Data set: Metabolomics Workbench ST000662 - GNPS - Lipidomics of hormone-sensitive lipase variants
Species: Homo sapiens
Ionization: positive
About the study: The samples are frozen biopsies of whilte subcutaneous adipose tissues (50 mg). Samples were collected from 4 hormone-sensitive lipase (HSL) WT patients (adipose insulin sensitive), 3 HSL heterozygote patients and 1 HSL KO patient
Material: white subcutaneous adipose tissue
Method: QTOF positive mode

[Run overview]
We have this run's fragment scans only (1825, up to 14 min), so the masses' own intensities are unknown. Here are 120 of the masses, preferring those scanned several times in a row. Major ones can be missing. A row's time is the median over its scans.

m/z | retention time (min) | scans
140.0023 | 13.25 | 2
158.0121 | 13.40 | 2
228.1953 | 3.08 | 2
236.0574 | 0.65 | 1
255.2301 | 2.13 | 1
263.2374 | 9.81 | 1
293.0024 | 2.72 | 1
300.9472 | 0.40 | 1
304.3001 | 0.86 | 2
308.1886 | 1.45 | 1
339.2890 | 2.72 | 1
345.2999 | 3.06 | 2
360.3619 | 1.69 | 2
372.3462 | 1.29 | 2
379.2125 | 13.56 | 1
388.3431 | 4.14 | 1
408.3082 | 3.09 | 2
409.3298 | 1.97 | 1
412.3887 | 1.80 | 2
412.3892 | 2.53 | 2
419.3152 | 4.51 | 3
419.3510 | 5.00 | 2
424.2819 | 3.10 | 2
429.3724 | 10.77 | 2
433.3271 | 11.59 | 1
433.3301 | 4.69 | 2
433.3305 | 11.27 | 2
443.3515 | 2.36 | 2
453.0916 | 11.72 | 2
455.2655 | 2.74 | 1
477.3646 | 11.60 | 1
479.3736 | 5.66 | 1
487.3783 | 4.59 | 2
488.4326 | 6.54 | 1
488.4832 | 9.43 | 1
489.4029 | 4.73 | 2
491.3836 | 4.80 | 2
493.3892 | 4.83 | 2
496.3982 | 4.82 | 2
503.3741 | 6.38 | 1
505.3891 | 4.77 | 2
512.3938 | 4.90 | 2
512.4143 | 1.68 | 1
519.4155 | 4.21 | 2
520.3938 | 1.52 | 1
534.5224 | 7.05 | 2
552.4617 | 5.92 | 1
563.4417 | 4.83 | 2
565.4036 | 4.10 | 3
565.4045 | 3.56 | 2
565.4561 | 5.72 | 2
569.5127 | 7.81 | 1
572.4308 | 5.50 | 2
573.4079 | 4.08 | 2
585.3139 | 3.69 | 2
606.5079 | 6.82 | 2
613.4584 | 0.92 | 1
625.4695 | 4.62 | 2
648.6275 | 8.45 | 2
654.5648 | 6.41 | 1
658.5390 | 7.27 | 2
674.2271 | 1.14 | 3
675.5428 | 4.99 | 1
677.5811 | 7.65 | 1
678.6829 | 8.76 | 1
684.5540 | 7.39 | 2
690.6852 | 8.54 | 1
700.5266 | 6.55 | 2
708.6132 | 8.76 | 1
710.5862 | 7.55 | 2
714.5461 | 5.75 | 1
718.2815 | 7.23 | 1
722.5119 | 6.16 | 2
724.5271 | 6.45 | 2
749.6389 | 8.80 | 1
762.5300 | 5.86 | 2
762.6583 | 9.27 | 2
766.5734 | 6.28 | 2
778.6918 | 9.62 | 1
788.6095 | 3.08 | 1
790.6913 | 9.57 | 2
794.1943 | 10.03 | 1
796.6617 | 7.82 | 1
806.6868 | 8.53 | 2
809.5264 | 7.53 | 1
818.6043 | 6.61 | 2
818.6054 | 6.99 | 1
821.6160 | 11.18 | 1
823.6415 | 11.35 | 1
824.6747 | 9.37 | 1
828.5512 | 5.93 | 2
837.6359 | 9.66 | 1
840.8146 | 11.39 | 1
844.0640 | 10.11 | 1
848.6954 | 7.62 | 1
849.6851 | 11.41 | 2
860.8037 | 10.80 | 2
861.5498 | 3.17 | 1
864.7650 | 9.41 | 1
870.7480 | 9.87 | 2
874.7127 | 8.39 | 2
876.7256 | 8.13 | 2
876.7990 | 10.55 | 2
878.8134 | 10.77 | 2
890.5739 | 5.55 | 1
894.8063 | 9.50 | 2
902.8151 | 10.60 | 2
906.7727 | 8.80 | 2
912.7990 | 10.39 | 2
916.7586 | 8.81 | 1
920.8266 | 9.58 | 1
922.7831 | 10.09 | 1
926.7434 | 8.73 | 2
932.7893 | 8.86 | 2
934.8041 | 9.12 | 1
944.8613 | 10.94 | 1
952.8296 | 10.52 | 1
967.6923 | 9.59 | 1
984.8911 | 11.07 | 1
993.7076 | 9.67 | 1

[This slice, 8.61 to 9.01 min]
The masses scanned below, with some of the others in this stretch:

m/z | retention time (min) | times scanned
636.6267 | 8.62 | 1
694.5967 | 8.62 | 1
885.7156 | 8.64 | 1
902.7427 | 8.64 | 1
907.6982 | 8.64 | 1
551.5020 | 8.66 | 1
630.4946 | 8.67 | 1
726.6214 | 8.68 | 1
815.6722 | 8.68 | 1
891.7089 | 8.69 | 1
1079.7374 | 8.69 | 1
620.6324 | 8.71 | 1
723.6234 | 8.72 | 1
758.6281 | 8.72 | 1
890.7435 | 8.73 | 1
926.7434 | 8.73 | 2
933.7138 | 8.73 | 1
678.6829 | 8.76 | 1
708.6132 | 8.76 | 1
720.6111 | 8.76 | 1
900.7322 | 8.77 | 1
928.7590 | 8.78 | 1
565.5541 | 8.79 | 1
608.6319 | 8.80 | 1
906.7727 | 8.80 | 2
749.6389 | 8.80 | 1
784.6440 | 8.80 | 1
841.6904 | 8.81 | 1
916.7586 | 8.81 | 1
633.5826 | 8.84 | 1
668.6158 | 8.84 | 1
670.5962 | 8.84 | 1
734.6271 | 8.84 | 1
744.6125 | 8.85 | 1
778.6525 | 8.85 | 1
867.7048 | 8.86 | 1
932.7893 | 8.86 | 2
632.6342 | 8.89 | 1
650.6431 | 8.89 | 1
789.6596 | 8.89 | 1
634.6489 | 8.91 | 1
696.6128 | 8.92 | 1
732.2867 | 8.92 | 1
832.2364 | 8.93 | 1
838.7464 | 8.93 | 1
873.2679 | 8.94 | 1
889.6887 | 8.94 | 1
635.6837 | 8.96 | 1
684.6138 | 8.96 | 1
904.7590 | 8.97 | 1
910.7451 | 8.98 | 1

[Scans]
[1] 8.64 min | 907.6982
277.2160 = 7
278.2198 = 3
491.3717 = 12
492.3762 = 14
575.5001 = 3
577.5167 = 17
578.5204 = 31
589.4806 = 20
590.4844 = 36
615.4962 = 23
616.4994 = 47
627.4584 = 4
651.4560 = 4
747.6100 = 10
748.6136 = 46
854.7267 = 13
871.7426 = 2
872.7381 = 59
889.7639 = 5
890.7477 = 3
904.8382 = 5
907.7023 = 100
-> Composition C55H96NaO8+; not identified further. Another ion of the same compound would help confirm this.

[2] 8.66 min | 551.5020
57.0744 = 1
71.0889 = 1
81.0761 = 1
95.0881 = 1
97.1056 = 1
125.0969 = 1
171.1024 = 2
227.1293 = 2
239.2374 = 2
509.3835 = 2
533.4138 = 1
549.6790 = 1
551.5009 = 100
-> Tentative composition C35H67O4+.

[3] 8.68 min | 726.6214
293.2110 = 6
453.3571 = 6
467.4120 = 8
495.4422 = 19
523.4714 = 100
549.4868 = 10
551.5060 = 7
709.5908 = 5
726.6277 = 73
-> Tentative composition C43H84NO7+. Another ion of the same compound would help confirm this.
Peak formulas, by exact mass:
  293.2110 C18H29O3+
  453.3571 C27H49O5+
  467.4120 C29H55O4+
  495.4422 C31H59O4+
  523.4714 C33H63O4+
  549.4868 C35H65O4+
  551.5060 C35H67O4+
  726.6277 C43H84NO7+ (precursor)

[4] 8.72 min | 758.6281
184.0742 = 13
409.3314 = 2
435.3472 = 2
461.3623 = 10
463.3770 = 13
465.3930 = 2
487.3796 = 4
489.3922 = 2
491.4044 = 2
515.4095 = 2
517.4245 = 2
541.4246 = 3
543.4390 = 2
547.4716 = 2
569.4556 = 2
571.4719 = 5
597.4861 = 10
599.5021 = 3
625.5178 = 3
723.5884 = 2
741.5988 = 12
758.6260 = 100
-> triacylglycerol; TG 44:5; C47H80O6; [M+NH4]+. Only the total of carbons and double bonds is known.
Peak formulas, by exact mass:
  409.3314 C25H45O4+
  435.3472 C27H47O4+
  461.3623 C29H49O4+
  463.3770 C29H51O4+
  465.3930 C29H53O4+
  487.3796 C31H51O4+
  489.3922 C31H53O4+
  515.4095 C33H55O4+
  517.4245 C33H57O4+
  541.4246 C35H57O4+
  543.4390 C35H59O4+
  547.4716 C35H63O4+
  569.4556 C37H61O4+
  571.4719 C37H63O4+
  597.4861 C39H65O4+
  599.5021 C39H67O4+
  625.5178 C41H69O4+
  723.5884 C47H79O5+
  758.6260 C47H84NO6+ (precursor)

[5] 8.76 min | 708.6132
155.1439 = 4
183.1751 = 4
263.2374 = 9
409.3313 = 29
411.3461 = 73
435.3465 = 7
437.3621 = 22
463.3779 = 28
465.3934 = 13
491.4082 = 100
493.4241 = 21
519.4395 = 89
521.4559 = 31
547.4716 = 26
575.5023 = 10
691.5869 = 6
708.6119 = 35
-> [M+NH4]+ of TG 40:2, C43H78O6 (rule-based lipid annotation). Sum composition; the individual chains are not resolved.
Peak formulas, by exact mass:
  155.1439 C10H19O+
  183.1751 C12H23O+
  263.2374 C18H31O+
  409.3313 C25H45O4+
  411.3461 C25H47O4+
  435.3465 C27H47O4+
  437.3621 C27H49O4+
  463.3779 C29H51O4+
  465.3934 C29H53O4+
  491.4082 C31H55O4+
  493.4241 C31H57O4+
  519.4395 C33H59O4+
  521.4559 C33H61O4+
  547.4716 C35H63O4+
  575.5023 C37H67O4+
  691.5869 C43H79O6+
  708.6119 C43H82NO6+ (precursor)

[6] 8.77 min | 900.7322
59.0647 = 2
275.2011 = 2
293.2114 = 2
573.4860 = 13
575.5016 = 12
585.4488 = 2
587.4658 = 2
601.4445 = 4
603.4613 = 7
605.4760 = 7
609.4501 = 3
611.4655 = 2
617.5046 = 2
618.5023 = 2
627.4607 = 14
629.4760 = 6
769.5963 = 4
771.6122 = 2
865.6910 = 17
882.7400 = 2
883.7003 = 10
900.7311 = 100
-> Tentative composition C55H98NO8+.
Peak formulas, by exact mass:
  275.2011 C18H27O2+
  293.2114 C18H29O3+
  573.4860 C37H65O4+
  575.5016 C37H67O4+
  585.4488 C37H61O5+
  587.4658 C37H63O5+
  601.4445 C37H61O6+
  603.4613 C37H63O6+
  605.4760 C37H65O6+
  611.4655 C39H63O5+
  617.5046 C38H67NO5+•
  627.4607 C39H63O6+
  629.4760 C39H65O6+
  769.5963 C48H81O7+
  771.6122 C48H83O7+
  865.6910 C55H93O7+
  883.7003 C55H95O8+
  900.7311 C55H98NO8+ (precursor)

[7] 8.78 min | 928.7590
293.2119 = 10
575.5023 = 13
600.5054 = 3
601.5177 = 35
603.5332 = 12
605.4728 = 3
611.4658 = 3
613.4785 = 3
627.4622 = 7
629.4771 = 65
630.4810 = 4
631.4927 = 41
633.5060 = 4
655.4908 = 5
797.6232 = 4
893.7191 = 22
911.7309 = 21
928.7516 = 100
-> Ion C57H102NO8+; neutral C57H98O8, RDBE 9; structure open.
Peak formulas, by exact mass:
  293.2119 C18H29O3+
  575.5023 C37H67O4+
  601.5177 C39H69O4+
  603.5332 C39H71O4+
  611.4658 C39H63O5+
  627.4622 C39H63O6+
  629.4771 C39H65O6+
  631.4927 C39H67O6+
  633.5060 C39H69O6+
  655.4908 C41H67O6+
  893.7191 C57H97O7+
  911.7309 C57H99O8+
  928.7516 C57H102NO8+ (precursor)

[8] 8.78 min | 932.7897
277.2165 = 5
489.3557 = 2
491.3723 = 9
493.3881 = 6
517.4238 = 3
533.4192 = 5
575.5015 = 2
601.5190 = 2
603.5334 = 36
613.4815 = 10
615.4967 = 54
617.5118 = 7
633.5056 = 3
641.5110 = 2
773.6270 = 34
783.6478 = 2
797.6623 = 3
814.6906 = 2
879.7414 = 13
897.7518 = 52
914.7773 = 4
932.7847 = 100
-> Level 4: C57H102O8 | [M+NH4]+.
Peak formulas, by exact mass:
  277.2165 C18H29O2+
  491.3723 C30H51O5+
  493.3881 C30H53O5+
  517.4238 C33H57O4+
  533.4192 C33H57O5+
  575.5015 C37H67O4+
  601.5190 C39H69O4+
  603.5334 C39H71O4+
  615.4967 C39H67O5+
  617.5118 C39H69O5+
  633.5056 C39H69O6+
  773.6270 C48H85O7+
  814.6906 C51H92NO6+
  879.7414 C57H99O6+
  897.7518 C57H101O7+
  914.7773 C57H104NO7+
  932.7847 C57H106NO8+ (precursor)

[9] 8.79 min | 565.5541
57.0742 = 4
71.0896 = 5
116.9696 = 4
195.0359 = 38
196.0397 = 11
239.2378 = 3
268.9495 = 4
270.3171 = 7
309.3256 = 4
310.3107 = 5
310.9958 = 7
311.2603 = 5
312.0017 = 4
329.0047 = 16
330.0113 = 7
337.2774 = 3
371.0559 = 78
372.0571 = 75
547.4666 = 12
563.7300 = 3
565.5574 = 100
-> Tentative composition C37H73O3+. Another ion of the same compound would help confirm this.

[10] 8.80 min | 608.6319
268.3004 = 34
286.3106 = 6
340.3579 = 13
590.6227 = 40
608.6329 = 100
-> Likely formula C40H81NO2 ([M+H]+, ion C40H82NO2+). Likely class: Fatty Acyls.
Peak formulas, by exact mass:
  268.3004 C18H38N+
  286.3106 C18H40NO+
  340.3579 C22H46NO+
  590.6227 C40H80NO+
  608.6329 C40H82NO2+ (precursor)

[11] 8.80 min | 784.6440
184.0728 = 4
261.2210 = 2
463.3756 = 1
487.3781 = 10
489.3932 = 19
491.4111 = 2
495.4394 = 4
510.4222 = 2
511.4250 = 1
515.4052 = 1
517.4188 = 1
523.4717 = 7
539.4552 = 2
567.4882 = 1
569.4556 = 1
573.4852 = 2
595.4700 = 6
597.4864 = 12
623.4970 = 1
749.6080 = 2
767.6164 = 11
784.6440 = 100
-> triacylglycerol; TG 46:6; C49H82O6; [M+NH4]+. Only the total of carbons and double bonds is known.
Peak formulas, by exact mass:
  261.2210 C18H29O+
  487.3781 C31H51O4+
  489.3932 C31H53O4+
  491.4111 C31H55O4+
  495.4394 C31H59O4+
  523.4717 C33H63O4+
  569.4556 C37H61O4+
  573.4852 C37H65O4+
  595.4700 C39H63O4+
  597.4864 C39H65O4+
  749.6080 C49H81O5+
  767.6164 C49H83O6+
  784.6440 C49H86NO6+ (precursor)

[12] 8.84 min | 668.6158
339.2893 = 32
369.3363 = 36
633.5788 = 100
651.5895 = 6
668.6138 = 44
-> The fragments point to diacylglycerol: DG 18:1_20:0, C41H78O5, [M+NH4]+.
Peak formulas, by exact mass:
  339.2893 C21H39O3+
  369.3363 C23H45O3+
  633.5788 C41H77O4+
  651.5895 C41H79O5+
  668.6138 C41H82NO5+ (precursor)

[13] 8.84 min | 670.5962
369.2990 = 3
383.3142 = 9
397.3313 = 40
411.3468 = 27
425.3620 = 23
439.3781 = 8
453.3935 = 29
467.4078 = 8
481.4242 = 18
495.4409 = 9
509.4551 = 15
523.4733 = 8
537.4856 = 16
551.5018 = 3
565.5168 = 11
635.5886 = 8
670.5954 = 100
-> [M+NH4]+ of TG 37:0, C40H76O6 (rule-based lipid annotation).
Peak formulas, by exact mass:
  369.2990 C22H41O4+
  383.3142 C23H43O4+
  397.3313 C24H45O4+
  411.3468 C25H47O4+
  425.3620 C26H49O4+
  439.3781 C27H51O4+
  453.3935 C28H53O4+
  467.4078 C29H55O4+
  481.4242 C30H57O4+
  495.4409 C31H59O4+
  509.4551 C32H61O4+
  523.4733 C33H63O4+
  537.4856 C34H65O4+
  551.5018 C35H67O4+
  565.5168 C36H69O4+
  670.5954 C40H80NO6+ (precursor)

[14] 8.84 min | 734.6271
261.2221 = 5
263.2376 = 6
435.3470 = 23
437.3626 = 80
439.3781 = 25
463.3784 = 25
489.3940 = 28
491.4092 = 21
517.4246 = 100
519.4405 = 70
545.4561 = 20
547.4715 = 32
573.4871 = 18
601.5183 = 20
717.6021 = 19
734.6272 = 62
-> Lipid: TG 42:3 (C45H80O6, [M+NH4]+).
Peak formulas, by exact mass:
  261.2221 C18H29O+
  263.2376 C18H31O+
  435.3470 C27H47O4+
  437.3626 C27H49O4+
  439.3781 C27H51O4+
  463.3784 C29H51O4+
  489.3940 C31H53O4+
  491.4092 C31H55O4+
  517.4246 C33H57O4+
  519.4405 C33H59O4+
  545.4561 C35H61O4+
  547.4715 C35H63O4+
  573.4871 C37H65O4+
  601.5183 C39H69O4+
  717.6021 C45H81O6+
  734.6272 C45H84NO6+ (precursor)

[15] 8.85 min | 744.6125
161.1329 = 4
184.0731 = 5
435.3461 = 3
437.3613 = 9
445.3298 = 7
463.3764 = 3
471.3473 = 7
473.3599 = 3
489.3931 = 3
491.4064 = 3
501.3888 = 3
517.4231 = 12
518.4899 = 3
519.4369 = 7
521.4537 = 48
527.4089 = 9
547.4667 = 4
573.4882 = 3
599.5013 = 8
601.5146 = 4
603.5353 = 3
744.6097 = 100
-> Tentative composition C46H82NO6+.
Peak formulas, by exact mass:
  161.1329 C12H17+
  435.3461 C27H47O4+
  437.3613 C27H49O4+
  445.3298 C28H45O4+
  463.3764 C29H51O4+
  471.3473 C30H47O4+
  489.3931 C31H53O4+
  517.4231 C33H57O4+
  521.4537 C33H61O4+
  527.4089 C34H55O4+
  573.4882 C37H65O4+
  599.5013 C39H67O4+
  603.5353 C39H71O4+
  744.6097 C46H82NO6+ (precursor)

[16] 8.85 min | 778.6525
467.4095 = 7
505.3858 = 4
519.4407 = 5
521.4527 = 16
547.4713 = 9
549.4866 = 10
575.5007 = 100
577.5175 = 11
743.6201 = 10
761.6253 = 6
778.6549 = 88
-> Tentative composition C47H88NO7+. The call may need more than this one scan.
Peak formulas, by exact mass:
  467.4095 C29H55O4+
  519.4407 C33H59O4+
  547.4713 C35H63O4+
  549.4866 C35H65O4+
  575.5007 C37H67O4+
  577.5175 C37H69O4+
  743.6201 C47H83O6+
  761.6253 C47H85O7+
  778.6549 C47H88NO7+ (precursor)

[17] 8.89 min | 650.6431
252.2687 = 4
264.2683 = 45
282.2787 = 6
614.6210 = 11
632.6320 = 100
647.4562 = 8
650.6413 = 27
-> ceramide; Cer 18:1;O2/24:0; C42H83NO3; [M+H]+.
Peak formulas, by exact mass:
  252.2687 C17H34N+
  264.2683 C18H34N+
  282.2787 C18H36NO+
  614.6210 C42H80NO+
  632.6320 C42H82NO2+
  650.6413 C42H84NO3+ (precursor)

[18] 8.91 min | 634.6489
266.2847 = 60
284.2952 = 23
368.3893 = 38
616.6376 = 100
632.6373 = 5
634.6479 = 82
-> Composition C42H84NO2+; not identified further.
Peak formulas, by exact mass:
  266.2847 C18H36N+
  284.2952 C18H38NO+
  368.3893 C24H50NO+
  616.6376 C42H82NO+
  634.6479 C42H84NO2+ (precursor)

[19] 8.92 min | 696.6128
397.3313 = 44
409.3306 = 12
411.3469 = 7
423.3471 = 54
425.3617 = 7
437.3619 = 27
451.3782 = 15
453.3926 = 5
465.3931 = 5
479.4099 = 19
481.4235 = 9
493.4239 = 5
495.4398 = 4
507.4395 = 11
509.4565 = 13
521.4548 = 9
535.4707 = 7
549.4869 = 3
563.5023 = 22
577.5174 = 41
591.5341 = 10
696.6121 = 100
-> Lipid: TG 39:1 (C42H78O6, [M+NH4]+). Sum composition; the individual chains are not resolved.
Peak formulas, by exact mass:
  397.3313 C24H45O4+
  409.3306 C25H45O4+
  411.3469 C25H47O4+
  423.3471 C26H47O4+
  425.3617 C26H49O4+
  437.3619 C27H49O4+
  451.3782 C28H51O4+
  453.3926 C28H53O4+
  465.3931 C29H53O4+
  479.4099 C30H55O4+
  481.4235 C30H57O4+
  493.4239 C31H57O4+
  495.4398 C31H59O4+
  507.4395 C32H59O4+
  509.4565 C32H61O4+
  521.4548 C33H61O4+
  535.4707 C34H63O4+
  549.4869 C35H65O4+
  563.5023 C36H67O4+
  577.5174 C37H69O4+
  591.5341 C38H71O4+
  696.6121 C42H82NO6+ (precursor)

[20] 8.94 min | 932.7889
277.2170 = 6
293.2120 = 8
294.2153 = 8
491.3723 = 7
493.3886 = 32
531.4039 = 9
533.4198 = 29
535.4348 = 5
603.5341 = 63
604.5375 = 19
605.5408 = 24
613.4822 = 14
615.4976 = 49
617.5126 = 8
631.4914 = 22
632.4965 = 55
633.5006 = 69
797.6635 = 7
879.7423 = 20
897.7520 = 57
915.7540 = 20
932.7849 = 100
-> Neutral losses: H2O + NH3 to 897.7520. No confident formula. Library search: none. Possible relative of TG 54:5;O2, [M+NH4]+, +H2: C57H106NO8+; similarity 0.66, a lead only.

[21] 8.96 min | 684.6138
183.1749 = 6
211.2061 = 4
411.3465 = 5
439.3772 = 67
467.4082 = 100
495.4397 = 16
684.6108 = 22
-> [M+NH4]+ of TG 38:0, C41H78O6 (rule-based lipid annotation). Sum composition; the individual chains are not resolved.
Peak formulas, by exact mass:
  183.1749 C12H23O+
  211.2061 C14H27O+
  411.3465 C25H47O4+
  439.3772 C27H51O4+
  467.4082 C29H55O4+
  495.4397 C31H59O4+
  684.6108 C41H82NO6+ (precursor)

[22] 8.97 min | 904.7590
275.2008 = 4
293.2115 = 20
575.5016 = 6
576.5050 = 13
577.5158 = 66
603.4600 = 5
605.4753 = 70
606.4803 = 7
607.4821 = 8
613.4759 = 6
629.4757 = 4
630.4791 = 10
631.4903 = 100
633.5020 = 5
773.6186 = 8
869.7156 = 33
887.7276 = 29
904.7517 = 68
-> Level 4: C55H102NO8+.
Peak formulas, by exact mass:
  275.2008 C18H27O2+
  293.2115 C18H29O3+
  575.5016 C37H67O4+
  603.4600 C37H63O6+
  605.4753 C37H65O6+
  631.4903 C39H67O6+
  904.7517 C55H102NO8+ (precursor)

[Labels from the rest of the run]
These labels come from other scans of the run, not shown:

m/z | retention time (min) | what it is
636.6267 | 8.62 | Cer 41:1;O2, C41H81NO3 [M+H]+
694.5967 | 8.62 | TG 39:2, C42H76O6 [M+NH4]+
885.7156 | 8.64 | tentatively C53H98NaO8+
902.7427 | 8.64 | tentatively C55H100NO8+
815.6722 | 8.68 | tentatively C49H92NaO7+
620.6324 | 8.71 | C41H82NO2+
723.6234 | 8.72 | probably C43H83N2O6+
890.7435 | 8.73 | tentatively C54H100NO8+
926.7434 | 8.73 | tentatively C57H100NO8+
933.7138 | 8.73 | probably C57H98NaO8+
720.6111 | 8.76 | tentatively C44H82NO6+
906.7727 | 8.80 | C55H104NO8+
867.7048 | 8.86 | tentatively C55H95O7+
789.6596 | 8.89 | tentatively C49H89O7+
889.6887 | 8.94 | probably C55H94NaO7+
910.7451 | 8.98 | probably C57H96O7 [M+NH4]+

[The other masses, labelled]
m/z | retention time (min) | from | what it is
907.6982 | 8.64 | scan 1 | probably C55H96NaO8+
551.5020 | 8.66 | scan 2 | tentatively C35H67O4+
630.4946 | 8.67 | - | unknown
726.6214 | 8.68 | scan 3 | tentatively C43H84NO7+
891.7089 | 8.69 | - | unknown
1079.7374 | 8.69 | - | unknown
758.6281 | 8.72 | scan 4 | TG 44:5, C47H80O6 [M+NH4]+
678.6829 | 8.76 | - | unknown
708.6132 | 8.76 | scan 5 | TG 40:2, C43H78O6 [M+NH4]+
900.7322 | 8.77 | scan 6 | tentatively C55H98NO8+
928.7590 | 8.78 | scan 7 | C57H102NO8+
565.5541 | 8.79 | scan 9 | tentatively C37H73O3+
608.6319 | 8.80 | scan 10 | probably C40H81NO2 [M+H]+
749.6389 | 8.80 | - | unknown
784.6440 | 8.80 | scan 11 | TG 46:6, C49H82O6 [M+NH4]+
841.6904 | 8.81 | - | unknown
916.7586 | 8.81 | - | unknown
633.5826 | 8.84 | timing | probably [M+H-H2O]+ of the molecule that gives 668.6158 (DG 18:1_20:0)
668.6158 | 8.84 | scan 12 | DG 18:1_20:0, C41H78O5 [M+NH4]+
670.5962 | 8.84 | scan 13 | TG 37:0, C40H76O6 [M+NH4]+
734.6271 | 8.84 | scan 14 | TG 42:3, C45H80O6 [M+NH4]+
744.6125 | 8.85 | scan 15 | tentatively C46H82NO6+
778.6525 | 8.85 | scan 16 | tentatively C47H88NO7+
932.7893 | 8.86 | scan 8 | probably C57H102O8 [M+NH4]+
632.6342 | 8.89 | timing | probably [M+H-H2O]+ of the molecule that gives 650.6431 (Cer 18:1;O2/24:0)
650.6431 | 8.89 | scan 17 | Cer 18:1;O2/24:0, C42H83NO3 [M+H]+
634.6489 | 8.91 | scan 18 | C42H84NO2+
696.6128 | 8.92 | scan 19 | TG 39:1, C42H78O6 [M+NH4]+
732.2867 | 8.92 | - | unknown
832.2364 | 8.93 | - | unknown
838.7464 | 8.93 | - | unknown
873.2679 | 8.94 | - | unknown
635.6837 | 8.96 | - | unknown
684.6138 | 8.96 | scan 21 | TG 38:0, C41H78O6 [M+NH4]+
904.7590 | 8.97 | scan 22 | C55H102NO8+

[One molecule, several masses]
- At 8.84 min, 2 masses probably come from one molecule, DG 18:1_20:0 (C41H78O5): 668.6158 [M+NH4]+ and 633.5826 [M+H-H2O]+.
- At 8.89 min, 2 masses probably come from one molecule, Cer 18:1;O2/24:0 (C42H83NO3): 650.6431 [M+H]+ and 632.6342 [M+H-H2O]+.